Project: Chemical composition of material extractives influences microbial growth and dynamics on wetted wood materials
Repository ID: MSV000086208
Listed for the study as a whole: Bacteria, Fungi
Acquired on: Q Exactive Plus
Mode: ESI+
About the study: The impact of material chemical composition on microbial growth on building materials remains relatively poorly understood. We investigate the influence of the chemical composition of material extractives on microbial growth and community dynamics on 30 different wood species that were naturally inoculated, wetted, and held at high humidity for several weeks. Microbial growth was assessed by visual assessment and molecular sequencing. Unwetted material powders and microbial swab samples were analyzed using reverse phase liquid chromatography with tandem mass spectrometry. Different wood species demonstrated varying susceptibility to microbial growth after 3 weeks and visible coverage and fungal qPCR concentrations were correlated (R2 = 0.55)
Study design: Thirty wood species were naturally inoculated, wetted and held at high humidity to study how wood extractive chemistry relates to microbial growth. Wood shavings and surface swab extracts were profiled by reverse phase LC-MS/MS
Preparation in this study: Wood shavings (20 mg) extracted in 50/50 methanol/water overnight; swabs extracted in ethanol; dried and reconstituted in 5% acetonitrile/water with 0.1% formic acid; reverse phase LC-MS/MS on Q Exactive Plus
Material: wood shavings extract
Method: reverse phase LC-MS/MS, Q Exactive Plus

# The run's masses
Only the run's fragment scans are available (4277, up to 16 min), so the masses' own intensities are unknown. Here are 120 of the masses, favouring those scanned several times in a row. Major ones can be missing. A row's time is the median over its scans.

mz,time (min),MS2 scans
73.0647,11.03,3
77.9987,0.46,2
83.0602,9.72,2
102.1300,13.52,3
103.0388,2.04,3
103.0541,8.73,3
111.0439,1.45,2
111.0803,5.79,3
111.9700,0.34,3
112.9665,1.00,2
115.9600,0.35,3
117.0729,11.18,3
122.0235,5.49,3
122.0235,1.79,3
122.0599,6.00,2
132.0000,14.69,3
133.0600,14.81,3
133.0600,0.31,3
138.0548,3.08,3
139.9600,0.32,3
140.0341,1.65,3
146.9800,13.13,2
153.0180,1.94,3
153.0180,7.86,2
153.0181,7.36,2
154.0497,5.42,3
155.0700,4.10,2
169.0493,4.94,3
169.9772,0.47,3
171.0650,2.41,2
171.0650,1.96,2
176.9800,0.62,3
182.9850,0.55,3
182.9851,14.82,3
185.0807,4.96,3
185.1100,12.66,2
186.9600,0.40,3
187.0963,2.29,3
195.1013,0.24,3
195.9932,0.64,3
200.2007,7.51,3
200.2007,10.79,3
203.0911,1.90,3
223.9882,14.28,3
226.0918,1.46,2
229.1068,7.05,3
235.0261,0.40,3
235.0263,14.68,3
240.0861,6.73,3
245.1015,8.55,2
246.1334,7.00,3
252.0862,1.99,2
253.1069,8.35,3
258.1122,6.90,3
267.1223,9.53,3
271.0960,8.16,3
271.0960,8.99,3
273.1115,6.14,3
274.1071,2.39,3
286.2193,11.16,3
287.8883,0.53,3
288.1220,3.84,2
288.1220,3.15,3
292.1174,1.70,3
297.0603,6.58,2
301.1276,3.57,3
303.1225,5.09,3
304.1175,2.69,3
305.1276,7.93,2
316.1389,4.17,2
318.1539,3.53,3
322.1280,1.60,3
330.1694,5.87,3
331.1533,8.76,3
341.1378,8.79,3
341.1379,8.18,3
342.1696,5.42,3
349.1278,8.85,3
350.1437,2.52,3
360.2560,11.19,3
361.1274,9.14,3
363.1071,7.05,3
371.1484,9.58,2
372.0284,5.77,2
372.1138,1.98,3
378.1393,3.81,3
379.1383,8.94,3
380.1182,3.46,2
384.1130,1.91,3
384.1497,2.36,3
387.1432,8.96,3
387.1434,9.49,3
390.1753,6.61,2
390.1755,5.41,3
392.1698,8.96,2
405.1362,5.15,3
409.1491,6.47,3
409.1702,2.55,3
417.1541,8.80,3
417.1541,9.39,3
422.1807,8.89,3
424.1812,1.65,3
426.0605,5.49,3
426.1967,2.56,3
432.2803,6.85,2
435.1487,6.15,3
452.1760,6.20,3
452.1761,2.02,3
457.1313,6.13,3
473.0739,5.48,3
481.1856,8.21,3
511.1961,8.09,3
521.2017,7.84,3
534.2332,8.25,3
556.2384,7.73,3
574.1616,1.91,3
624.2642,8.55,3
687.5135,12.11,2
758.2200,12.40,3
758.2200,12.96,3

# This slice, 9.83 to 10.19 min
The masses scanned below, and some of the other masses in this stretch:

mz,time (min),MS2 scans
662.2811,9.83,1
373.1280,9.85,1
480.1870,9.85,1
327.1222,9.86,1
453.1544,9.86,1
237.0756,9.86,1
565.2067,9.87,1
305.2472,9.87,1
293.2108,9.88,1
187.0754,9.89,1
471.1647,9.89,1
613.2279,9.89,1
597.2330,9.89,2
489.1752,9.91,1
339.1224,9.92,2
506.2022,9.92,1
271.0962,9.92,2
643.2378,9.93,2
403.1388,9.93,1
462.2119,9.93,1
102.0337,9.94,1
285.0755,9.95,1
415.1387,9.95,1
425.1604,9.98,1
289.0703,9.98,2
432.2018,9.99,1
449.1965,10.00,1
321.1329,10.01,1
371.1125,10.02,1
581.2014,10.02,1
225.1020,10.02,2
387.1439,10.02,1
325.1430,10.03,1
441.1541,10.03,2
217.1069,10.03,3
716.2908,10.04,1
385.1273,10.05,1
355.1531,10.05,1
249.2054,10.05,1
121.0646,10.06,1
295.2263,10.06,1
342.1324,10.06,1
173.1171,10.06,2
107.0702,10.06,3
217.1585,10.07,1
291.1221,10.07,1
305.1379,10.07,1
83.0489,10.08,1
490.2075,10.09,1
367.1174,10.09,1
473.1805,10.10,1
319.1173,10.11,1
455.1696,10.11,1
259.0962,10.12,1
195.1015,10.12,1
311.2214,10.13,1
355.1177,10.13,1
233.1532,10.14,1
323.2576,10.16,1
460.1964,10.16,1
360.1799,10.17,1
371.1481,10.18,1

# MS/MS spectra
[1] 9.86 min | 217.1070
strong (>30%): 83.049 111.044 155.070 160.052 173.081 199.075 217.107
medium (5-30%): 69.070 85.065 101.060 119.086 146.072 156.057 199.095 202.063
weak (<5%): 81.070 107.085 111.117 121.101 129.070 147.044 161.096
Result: Ion formula C10H17O5+; adduct and structure open. (p = 0.99).
Ranked candidates: 0.13 Lactone G (AA-DEG), O=C1CCCCC(=O)OCCOCCO1 as [M+H]+; 0.10 bis(2-hydroxyethyl) hexanedioate, O=C(CCCCC(=O)OCCO)OCCO as [M+H-H2O]+; 0.77 none of these
Assigned peaks: 69.070 = C5H9+; 83.049 = C5H7O+; 85.065 = C5H9O+; 101.060 = C5H9O2+; 107.085 = C8H11+; 111.044 = C6H7O2+; 111.117 = C8H15+; 119.086 = C9H11+; 146.072 = C10H10O+•; 155.070 = C8H11O3+ loss of C2H6O2; 173.081 = C8H13O4+ loss of C2H4O; 217.107 = C10H17O5+ (precursor)

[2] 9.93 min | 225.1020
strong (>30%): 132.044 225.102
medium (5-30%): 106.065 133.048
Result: Ion formula C14H13N2O+; adduct and structure open. (p = 0.99).
Assigned peaks: 106.065 = C7H8N+; 132.044 = C8H6NO+ loss of C6H7N; 225.102 = C14H13N2O+ (precursor)

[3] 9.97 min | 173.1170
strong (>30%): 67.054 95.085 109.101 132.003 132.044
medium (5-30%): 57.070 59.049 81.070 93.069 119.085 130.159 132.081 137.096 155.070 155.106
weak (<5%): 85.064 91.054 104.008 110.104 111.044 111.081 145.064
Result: C9H17O3+; most likely C9H16O3 as [M+H]+. No structure assigned. (p = 0.96).
Assigned peaks: 57.070 = C4H9+; 59.049 = C3H7O+; 67.054 = C5H7+; 81.070 = C6H9+ loss of C3H8O3; 85.064 = C5H9O+ loss of C4H8O2; 91.054 = C7H7+; 93.069 = C7H9+; 95.085 = C7H11+ loss of C2H6O3; 109.101 = C8H13+ loss of CH2O2 + H2O; 111.044 = C6H7O2+; 119.085 = C9H11+ loss of 3 H2O; 137.096 = C9H13O+ loss of 2 H2O; 155.106 = C9H15O2+ loss of H2O

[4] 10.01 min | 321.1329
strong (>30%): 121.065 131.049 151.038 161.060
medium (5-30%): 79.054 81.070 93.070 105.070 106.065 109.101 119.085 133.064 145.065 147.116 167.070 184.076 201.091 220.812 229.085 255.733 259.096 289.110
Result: C17H21O6+; most likely C17H20O6 as [M+H]+. No structure assigned. (p = 0.84).
Ranked candidates for C17H20O6 [M+H]+: 0.07 guaiacylglycerol-beta-guaiacyl ether, COc1cc(C(O)C(CO)Oc2ccccc2OC)ccc1O; 0.04 1,2-bis(3-methoxy-4-oxidanyl-phenyl)propane-1,3-diol, COc1cc(C(O)C(CO)c2ccc(O)c(OC)c2)ccc1O; 0.89 none of these
Assigned peaks: 79.054 = C6H7+; 81.070 = C6H9+; 93.070 = C7H9+; 105.070 = C8H9+; 109.101 = C8H13+; 119.085 = C9H11+; 121.065 = C8H9O+; 131.049 = C9H7O+; 133.064 = C9H9O+; 145.065 = C10H9O+; 147.116 = C11H15+; 151.038 = C8H7O3+; 161.060 = C10H9O2+; 167.070 = C9H11O3+; 201.091 = C13H13O2+; 229.085 = C14H13O3+ loss of C3H8O3; 259.096 = C15H15O4+ loss of C2H6O2

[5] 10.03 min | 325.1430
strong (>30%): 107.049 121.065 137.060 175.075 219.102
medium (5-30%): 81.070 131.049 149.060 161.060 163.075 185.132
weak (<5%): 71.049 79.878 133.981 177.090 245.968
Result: Ion formula C20H21O4+; adduct and structure open. (p = 1.00).
Assigned peaks: 81.070 = C6H9+; 107.049 = C7H7O+; 121.065 = C8H9O+; 131.049 = C9H7O+; 137.060 = C8H9O2+; 149.060 = C9H9O2+; 161.060 = C10H9O2+; 163.075 = C10H11O2+; 175.075 = C11H11O2+; 177.090 = C11H13O2+; 185.132 = C14H17+; 219.102 = C13H15O3+

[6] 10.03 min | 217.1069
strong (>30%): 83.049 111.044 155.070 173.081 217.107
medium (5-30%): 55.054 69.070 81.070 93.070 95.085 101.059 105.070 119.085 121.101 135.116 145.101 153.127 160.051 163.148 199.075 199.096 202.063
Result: Ion formula C10H17O5+; adduct and structure open. (p = 0.93).
Assigned peaks: 55.054 = C4H7+; 69.070 = C5H9+; 81.070 = C6H9+; 83.049 = C5H7O+; 93.070 = C7H9+; 95.085 = C7H11+; 101.059 = C5H9O2+; 105.070 = C8H9+; 111.044 = C6H7O2+; 119.085 = C9H11+; 121.101 = C9H13+ loss of CH4O5; 155.070 = C8H11O3+ loss of C2H6O2; 173.081 = C8H13O4+ loss of C2H4O; 199.096 = C10H15O4+ loss of H2O; 217.107 = C10H17O5+ (precursor)

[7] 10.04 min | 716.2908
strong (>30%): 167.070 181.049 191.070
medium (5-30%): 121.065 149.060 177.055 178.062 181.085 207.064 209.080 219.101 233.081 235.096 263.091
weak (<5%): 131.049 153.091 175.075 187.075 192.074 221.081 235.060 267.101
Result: C36H46NO14+; most likely C36H42O14 as [M+NH4]+. No structure assigned. (p = 0.97).
Assigned peaks: 121.065 = C8H9O+; 131.049 = C9H7O+; 149.060 = C9H9O2+; 153.091 = C9H13O2+; 167.070 = C9H11O3+; 175.075 = C11H11O2+; 177.055 = C10H9O3+; 181.049 = C9H9O4+; 181.085 = C10H13O3+; 187.075 = C12H11O2+; 191.070 = C11H11O3+; 207.064 = C11H11O4+; 209.080 = C11H13O4+; 219.101 = C13H15O3+; 221.081 = C12H13O4+; 233.081 = C13H13O4+; 235.060 = C12H11O5+; 235.096 = C13H15O4+; 263.091 = C14H15O5+; 267.101 = C17H15O3+

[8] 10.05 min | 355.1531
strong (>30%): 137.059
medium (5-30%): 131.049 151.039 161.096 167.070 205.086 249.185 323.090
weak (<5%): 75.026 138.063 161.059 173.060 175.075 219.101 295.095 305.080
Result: C21H23O5+; most likely C21H22O5 as [M+H]+. No structure assigned. (p = 0.74).
Assigned peaks: 131.049 = C9H7O+; 137.059 = C8H9O2+; 151.039 = C8H7O3+; 161.096 = C11H13O+; 167.070 = C9H11O3+; 175.075 = C11H11O2+; 205.086 = C12H13O3+; 295.095 = C18H15O4+ loss of C3H8O

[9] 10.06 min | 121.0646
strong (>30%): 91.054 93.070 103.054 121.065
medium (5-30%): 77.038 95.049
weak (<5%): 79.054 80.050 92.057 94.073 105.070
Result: Ion formula C8H9O+; adduct and structure open. May be an in-source fragment. (p = 1.00).
Assigned peaks: 77.038 = C6H5+ loss of C2H4O; 79.054 = C6H7+ loss of C2H2O; 91.054 = C7H7+ loss of CH2O; 93.070 = C7H9+ loss of CO; 95.049 = C6H7O+ loss of C2H2; 103.054 = C8H7+ loss of H2O; 121.065 = C8H9O+ (precursor)

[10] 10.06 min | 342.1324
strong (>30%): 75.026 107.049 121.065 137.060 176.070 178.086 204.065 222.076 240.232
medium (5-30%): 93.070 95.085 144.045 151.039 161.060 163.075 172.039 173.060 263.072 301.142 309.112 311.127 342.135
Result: Small ions: 121.065 C8H9O+, 107.049 C7H7O+, 95.085 C7H11+, 93.070 C7H9+. Formula candidates: C19H20NO5+ 0.23.

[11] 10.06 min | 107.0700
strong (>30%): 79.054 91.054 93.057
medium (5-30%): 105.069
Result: Ion formula C4H11O3+; adduct and structure open. This scan alone may not settle the call. Some main peaks are unassigned, so the spectrum may be mixed.

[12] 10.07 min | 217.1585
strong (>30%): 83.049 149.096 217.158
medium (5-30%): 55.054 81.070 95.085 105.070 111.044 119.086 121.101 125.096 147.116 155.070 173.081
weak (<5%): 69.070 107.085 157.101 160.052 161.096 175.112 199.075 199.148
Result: Ion formula C15H21O+; adduct and structure open. (p = 0.99).
Assigned peaks: 55.054 = C4H7+; 69.070 = C5H9+; 81.070 = C6H9+; 83.049 = C5H7O+; 95.085 = C7H11+; 105.070 = C8H9+; 107.085 = C8H11+; 119.086 = C9H11+ loss of C6H10O; 121.101 = C9H13+ loss of C6H8O; 125.096 = C8H13O+ loss of C7H8; 147.116 = C11H15+ loss of C4H6O; 149.096 = C10H13O+ loss of C5H8; 157.101 = C12H13+ loss of C3H8O; 161.096 = C11H13O+ loss of C4H8; 175.112 = C12H15O+ loss of C3H6; 199.148 = C15H19+ loss of H2O; 217.158 = C15H21O+ (precursor)

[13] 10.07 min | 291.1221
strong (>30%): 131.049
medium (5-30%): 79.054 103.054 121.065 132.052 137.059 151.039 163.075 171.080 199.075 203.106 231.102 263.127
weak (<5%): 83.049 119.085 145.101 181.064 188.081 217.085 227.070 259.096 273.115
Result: Tentative composition C16H19O5+. (p = 0.81).
Assigned peaks: 79.054 = C6H7+; 103.054 = C8H7+; 121.065 = C8H9O+; 131.049 = C9H7O+; 137.059 = C8H9O2+; 151.039 = C8H7O3+; 163.075 = C10H11O2+; 171.080 = C12H11O+; 199.075 = C13H11O2+ loss of C3H8O3; 203.106 = C13H15O2+ loss of C3H4O3; 217.085 = C13H13O3+ loss of C3H6O2; 231.102 = C14H15O3+ loss of C2H4O2; 259.096 = C15H15O4+ loss of CH4O; 263.127 = C15H19O4+ loss of CO

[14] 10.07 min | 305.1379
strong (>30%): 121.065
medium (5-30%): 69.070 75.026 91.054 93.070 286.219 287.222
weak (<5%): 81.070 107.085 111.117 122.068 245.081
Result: C17H21O5+; most likely C17H20O5 as [M+H]+. No structure assigned. (p = 0.94).
Ranked candidates for C17H20O5 [M+H]+: 0.34 Oleocanthal, CC=C(C=O)C(CC=O)CC(=O)OCCc1ccc(O)cc1; 0.66 none of these
Assigned peaks: 69.070 = C5H9+; 81.070 = C6H9+; 91.054 = C7H7+; 93.070 = C7H9+; 107.085 = C8H11+; 111.117 = C8H15+; 121.065 = C8H9O+; 245.081 = C14H13O4+ loss of C3H8O

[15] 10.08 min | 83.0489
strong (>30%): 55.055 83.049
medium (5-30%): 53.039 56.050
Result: Ion formula C5H7O+; adduct and structure open. (p = 1.00).
Assigned peaks: 53.039 = C4H5+ loss of CH2O; 55.055 = C4H7+ loss of CO; 83.049 = C5H7O+ (precursor)

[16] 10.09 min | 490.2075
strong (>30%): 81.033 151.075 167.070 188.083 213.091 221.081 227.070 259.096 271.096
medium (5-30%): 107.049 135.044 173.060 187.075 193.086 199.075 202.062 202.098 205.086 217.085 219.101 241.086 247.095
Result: Probably not a sample metabolite as such: calcium adduct ion, CaC16H39N4O8Cl+. (p = 0.55)

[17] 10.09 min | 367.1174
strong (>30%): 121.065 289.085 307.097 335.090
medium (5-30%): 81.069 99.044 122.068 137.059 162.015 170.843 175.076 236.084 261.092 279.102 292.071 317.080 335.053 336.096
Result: Ion formula C21H19O6+; adduct and structure open. (p = 1.00).
Assigned peaks: 81.069 = C6H9+; 99.044 = C5H7O2+; 121.065 = C8H9O+; 137.059 = C8H9O2+; 175.076 = C11H11O2+; 261.092 = C18H13O2+; 279.102 = C18H15O3+ loss of C3H4O3; 289.085 = C19H13O3+ loss of C2H6O3; 307.097 = C19H15O4+ loss of C2H4O2; 317.080 = C20H13O4+; 335.090 = C20H15O5+ loss of CH4O

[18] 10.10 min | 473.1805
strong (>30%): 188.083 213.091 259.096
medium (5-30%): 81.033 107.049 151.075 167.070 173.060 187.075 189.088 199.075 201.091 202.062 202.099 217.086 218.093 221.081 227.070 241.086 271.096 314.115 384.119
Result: Ion formula C25H29O9+; adduct and structure open. (p = 0.96).
Assigned peaks: 81.033 = C5H5O+; 107.049 = C7H7O+; 151.075 = C9H11O2+; 167.070 = C9H11O3+; 173.060 = C11H9O2+; 187.075 = C12H11O2+; 188.083 = C12H12O2+•; 199.075 = C13H11O2+; 201.091 = C13H13O2+; 202.062 = C12H10O3+•; 202.099 = C13H14O2+•; 213.091 = C14H13O2+; 217.086 = C13H13O3+; 221.081 = C12H13O4+; 227.070 = C14H11O3+; 241.086 = C15H13O3+; 259.096 = C15H15O4+; 271.096 = C16H15O4+; 384.119 = C21H20O7+•

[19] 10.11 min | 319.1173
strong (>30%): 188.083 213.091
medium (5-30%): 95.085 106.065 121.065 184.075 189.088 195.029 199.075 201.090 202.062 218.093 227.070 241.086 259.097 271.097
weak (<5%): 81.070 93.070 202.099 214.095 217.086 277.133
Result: C17H19O6+; most likely C17H18O6 as [M+H]+. No structure assigned. (p = 0.90).
Assigned peaks: 95.085 = C7H11+; 121.065 = C8H9O+; 188.083 = C12H12O2+•; 195.029 = C9H7O5+; 199.075 = C13H11O2+; 201.090 = C13H13O2+; 202.062 = C12H10O3+•; 213.091 = C14H13O2+; 227.070 = C14H11O3+ loss of C3H8O3; 241.086 = C15H13O3+ loss of C2H6O3; 259.097 = C15H15O4+ loss of C2H4O2

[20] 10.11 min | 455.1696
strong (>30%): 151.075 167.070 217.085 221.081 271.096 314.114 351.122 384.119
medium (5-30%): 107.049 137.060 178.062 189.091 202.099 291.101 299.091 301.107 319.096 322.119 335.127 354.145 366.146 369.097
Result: Tentative composition C25H27O8+. (p = 0.65).
Assigned peaks: 107.049 = C7H7O+; 137.060 = C8H9O2+; 151.075 = C9H11O2+; 167.070 = C9H11O3+; 178.062 = C10H10O3+•; 189.091 = C12H13O2+; 202.099 = C13H14O2+•; 217.085 = C13H13O3+; 221.081 = C12H13O4+; 271.096 = C16H15O4+; 291.101 = C19H15O3+; 299.091 = C17H15O5+; 301.107 = C17H17O5+; 314.114 = C18H18O5+•; 319.096 = C20H15O4+; 322.119 = C20H18O4+•; 335.127 = C21H19O4+; 351.122 = C21H19O5+; 354.145 = C21H22O5+•; 366.146 = C22H22O5+•; 369.097 = C20H17O7+ loss of C5H10O; 384.119 = C21H20O7+•

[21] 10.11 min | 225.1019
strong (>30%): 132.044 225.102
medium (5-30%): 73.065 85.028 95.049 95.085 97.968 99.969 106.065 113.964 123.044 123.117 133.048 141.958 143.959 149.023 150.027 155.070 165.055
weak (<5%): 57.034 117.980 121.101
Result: Ion formula C14H13N2O+; adduct and structure open. (p = 0.99).
Assigned peaks: 95.049 = C6H7O+; 106.065 = C7H8N+; 132.044 = C8H6NO+ loss of C6H7N; 225.102 = C14H13N2O+ (precursor)

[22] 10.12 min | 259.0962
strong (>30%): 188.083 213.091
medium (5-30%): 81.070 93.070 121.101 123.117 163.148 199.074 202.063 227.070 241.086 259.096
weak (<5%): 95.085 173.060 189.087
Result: Ion formula C15H15O4+; adduct and structure open. (p = 1.00).
Assigned peaks: 81.070 = C6H9+; 93.070 = C7H9+; 188.083 = C12H12O2+•; 199.074 = C13H11O2+ loss of C2H4O2; 202.063 = C12H10O3+•; 213.091 = C14H13O2+ loss of CH2O2; 227.070 = C14H11O3+ loss of CH4O; 241.086 = C15H13O3+ loss of H2O; 259.096 = C15H15O4+ (precursor)

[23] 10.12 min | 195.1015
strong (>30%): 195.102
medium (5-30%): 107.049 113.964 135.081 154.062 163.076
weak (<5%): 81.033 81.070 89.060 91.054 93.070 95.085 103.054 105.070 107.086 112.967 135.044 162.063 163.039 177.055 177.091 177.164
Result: Ion formula C11H15O3+; adduct and structure open. (p = 1.00).
Assigned peaks: 81.033 = C5H5O+; 81.070 = C6H9+; 91.054 = C7H7+; 93.070 = C7H9+; 95.085 = C7H11+; 103.054 = C8H7+ loss of C3H8O3; 105.070 = C8H9+ loss of C3H6O3; 107.049 = C7H7O+ loss of C4H8O2; 107.086 = C8H11+ loss of C3H4O3; 135.044 = C8H7O2+ loss of C3H8O; 135.081 = C9H11O+ loss of C2H4O2; 154.062 = C8H10O3+•; 163.076 = C10H11O2+ loss of CH4O; 177.091 = C11H13O2+ loss of H2O; 195.102 = C11H15O3+ (precursor)

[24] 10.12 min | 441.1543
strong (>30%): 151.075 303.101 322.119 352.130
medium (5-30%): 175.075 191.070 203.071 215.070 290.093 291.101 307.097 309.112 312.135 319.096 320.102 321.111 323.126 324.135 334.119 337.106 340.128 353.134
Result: Neutral losses: C5H8O4 to 309.112. Small ions: 151.075 C9H11O2+.

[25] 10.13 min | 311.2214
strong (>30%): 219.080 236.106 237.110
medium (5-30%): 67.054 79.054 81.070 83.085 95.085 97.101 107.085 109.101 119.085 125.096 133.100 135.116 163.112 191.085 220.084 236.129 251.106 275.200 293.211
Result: C18H31O4+; most likely C18H30O4 as [M+H]+. No structure assigned. Some main peaks are unassigned, so the spectrum may be mixed.

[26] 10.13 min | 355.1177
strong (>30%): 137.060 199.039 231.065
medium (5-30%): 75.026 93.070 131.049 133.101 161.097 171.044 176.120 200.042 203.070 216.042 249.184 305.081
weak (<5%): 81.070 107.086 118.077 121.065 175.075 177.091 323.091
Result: C20H19O6+; most likely C20H18O6 as [M+H]+. No structure assigned. (p = 0.94).
Ranked candidates for C20H18O6 [M+H]+: 0.10 COc1cc(C2Oc3c(OC)cc(C=CC=O)cc3C2C=O)ccc1O; 0.08 COc1cc(C=C(C=O)C(C=O)=Cc2ccc(O)c(OC)c2)ccc1O; 0.04 COc1cc(C=C(C=O)c2c(C=CC=O)ccc(OC)c2O)ccc1O; 0.78 none of these
Assigned peaks: 81.070 = C6H9+; 93.070 = C7H9+; 107.086 = C8H11+; 121.065 = C8H9O+; 131.049 = C9H7O+; 133.101 = C10H13+; 137.060 = C8H9O2+; 161.097 = C11H13O+; 171.044 = C11H7O2+; 175.075 = C11H11O2+; 177.091 = C11H13O2+; 199.039 = C12H7O3+; 203.070 = C12H11O3+; 231.065 = C13H11O4+; 305.081 = C19H13O4+; 323.091 = C19H15O5+ loss of CH4O

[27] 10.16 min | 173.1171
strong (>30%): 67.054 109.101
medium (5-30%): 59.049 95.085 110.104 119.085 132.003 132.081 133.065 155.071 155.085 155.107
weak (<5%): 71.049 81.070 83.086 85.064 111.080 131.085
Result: Ion formula C9H17O3+; adduct and structure open. (p = 1.00).
Assigned peaks: 59.049 = C3H7O+; 67.054 = C5H7+; 71.049 = C4H7O+; 81.070 = C6H9+ loss of C3H8O3; 95.085 = C7H11+ loss of C2H6O3; 109.101 = C8H13+ loss of CH2O2 + H2O; 119.085 = C9H11+ loss of 3 H2O; 155.107 = C9H15O2+ loss of H2O

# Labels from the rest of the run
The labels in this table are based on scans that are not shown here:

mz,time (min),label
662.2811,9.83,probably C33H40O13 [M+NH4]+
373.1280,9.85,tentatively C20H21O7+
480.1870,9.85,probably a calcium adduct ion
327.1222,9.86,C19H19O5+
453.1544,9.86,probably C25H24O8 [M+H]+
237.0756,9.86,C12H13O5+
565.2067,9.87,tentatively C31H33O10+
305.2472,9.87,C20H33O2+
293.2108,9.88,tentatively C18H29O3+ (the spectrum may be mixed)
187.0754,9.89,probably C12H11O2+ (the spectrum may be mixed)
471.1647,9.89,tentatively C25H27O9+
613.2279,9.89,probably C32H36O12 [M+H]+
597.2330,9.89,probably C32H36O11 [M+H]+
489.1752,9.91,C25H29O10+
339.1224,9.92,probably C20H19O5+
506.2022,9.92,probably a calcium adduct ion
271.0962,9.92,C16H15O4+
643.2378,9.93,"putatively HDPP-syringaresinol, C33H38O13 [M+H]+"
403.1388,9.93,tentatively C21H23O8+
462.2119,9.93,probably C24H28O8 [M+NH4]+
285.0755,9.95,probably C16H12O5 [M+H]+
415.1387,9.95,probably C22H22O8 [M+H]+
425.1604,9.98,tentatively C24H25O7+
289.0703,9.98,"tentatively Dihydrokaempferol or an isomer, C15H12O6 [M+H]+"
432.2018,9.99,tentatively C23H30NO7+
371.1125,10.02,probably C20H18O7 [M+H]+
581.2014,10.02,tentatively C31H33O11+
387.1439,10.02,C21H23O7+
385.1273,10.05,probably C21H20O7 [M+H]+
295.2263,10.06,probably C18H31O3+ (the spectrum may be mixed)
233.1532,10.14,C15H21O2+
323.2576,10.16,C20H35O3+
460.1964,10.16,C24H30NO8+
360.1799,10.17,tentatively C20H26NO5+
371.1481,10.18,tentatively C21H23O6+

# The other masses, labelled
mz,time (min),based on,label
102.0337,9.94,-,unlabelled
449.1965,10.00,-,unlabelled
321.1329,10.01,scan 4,probably C17H20O6 [M+H]+
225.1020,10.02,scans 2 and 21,C14H13N2O+
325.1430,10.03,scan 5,C20H21O4+
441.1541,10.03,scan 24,unlabelled
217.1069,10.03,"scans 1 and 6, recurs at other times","C10H17O5+ (perhaps background, or a peak's tail)"
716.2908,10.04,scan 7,probably C36H42O14 [M+NH4]+
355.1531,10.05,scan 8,probably C21H22O5 [M+H]+
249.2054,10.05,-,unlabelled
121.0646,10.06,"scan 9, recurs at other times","C8H9O+ (perhaps background, or a peak's tail)"
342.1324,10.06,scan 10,unlabelled
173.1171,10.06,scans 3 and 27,probably C9H16O3 [M+H]+
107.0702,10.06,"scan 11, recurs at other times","probably C4H11O3+ (the spectrum may be mixed) (perhaps background, or a peak's tail)"
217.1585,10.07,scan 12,C15H21O+
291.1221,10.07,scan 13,tentatively C16H19O5+
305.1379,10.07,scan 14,probably C17H20O5 [M+H]+
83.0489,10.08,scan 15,C5H7O+
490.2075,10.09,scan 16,probably a calcium adduct ion
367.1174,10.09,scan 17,C21H19O6+
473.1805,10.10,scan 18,C25H29O9+
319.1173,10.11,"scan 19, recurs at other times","probably C17H18O6 [M+H]+ (perhaps background, or a peak's tail)"
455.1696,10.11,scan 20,tentatively C25H27O8+
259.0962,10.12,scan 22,C15H15O4+
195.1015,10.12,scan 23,C11H15O3+
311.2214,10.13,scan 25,probably C18H30O4 [M+H]+ (the spectrum may be mixed)
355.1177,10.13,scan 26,probably C20H18O6 [M+H]+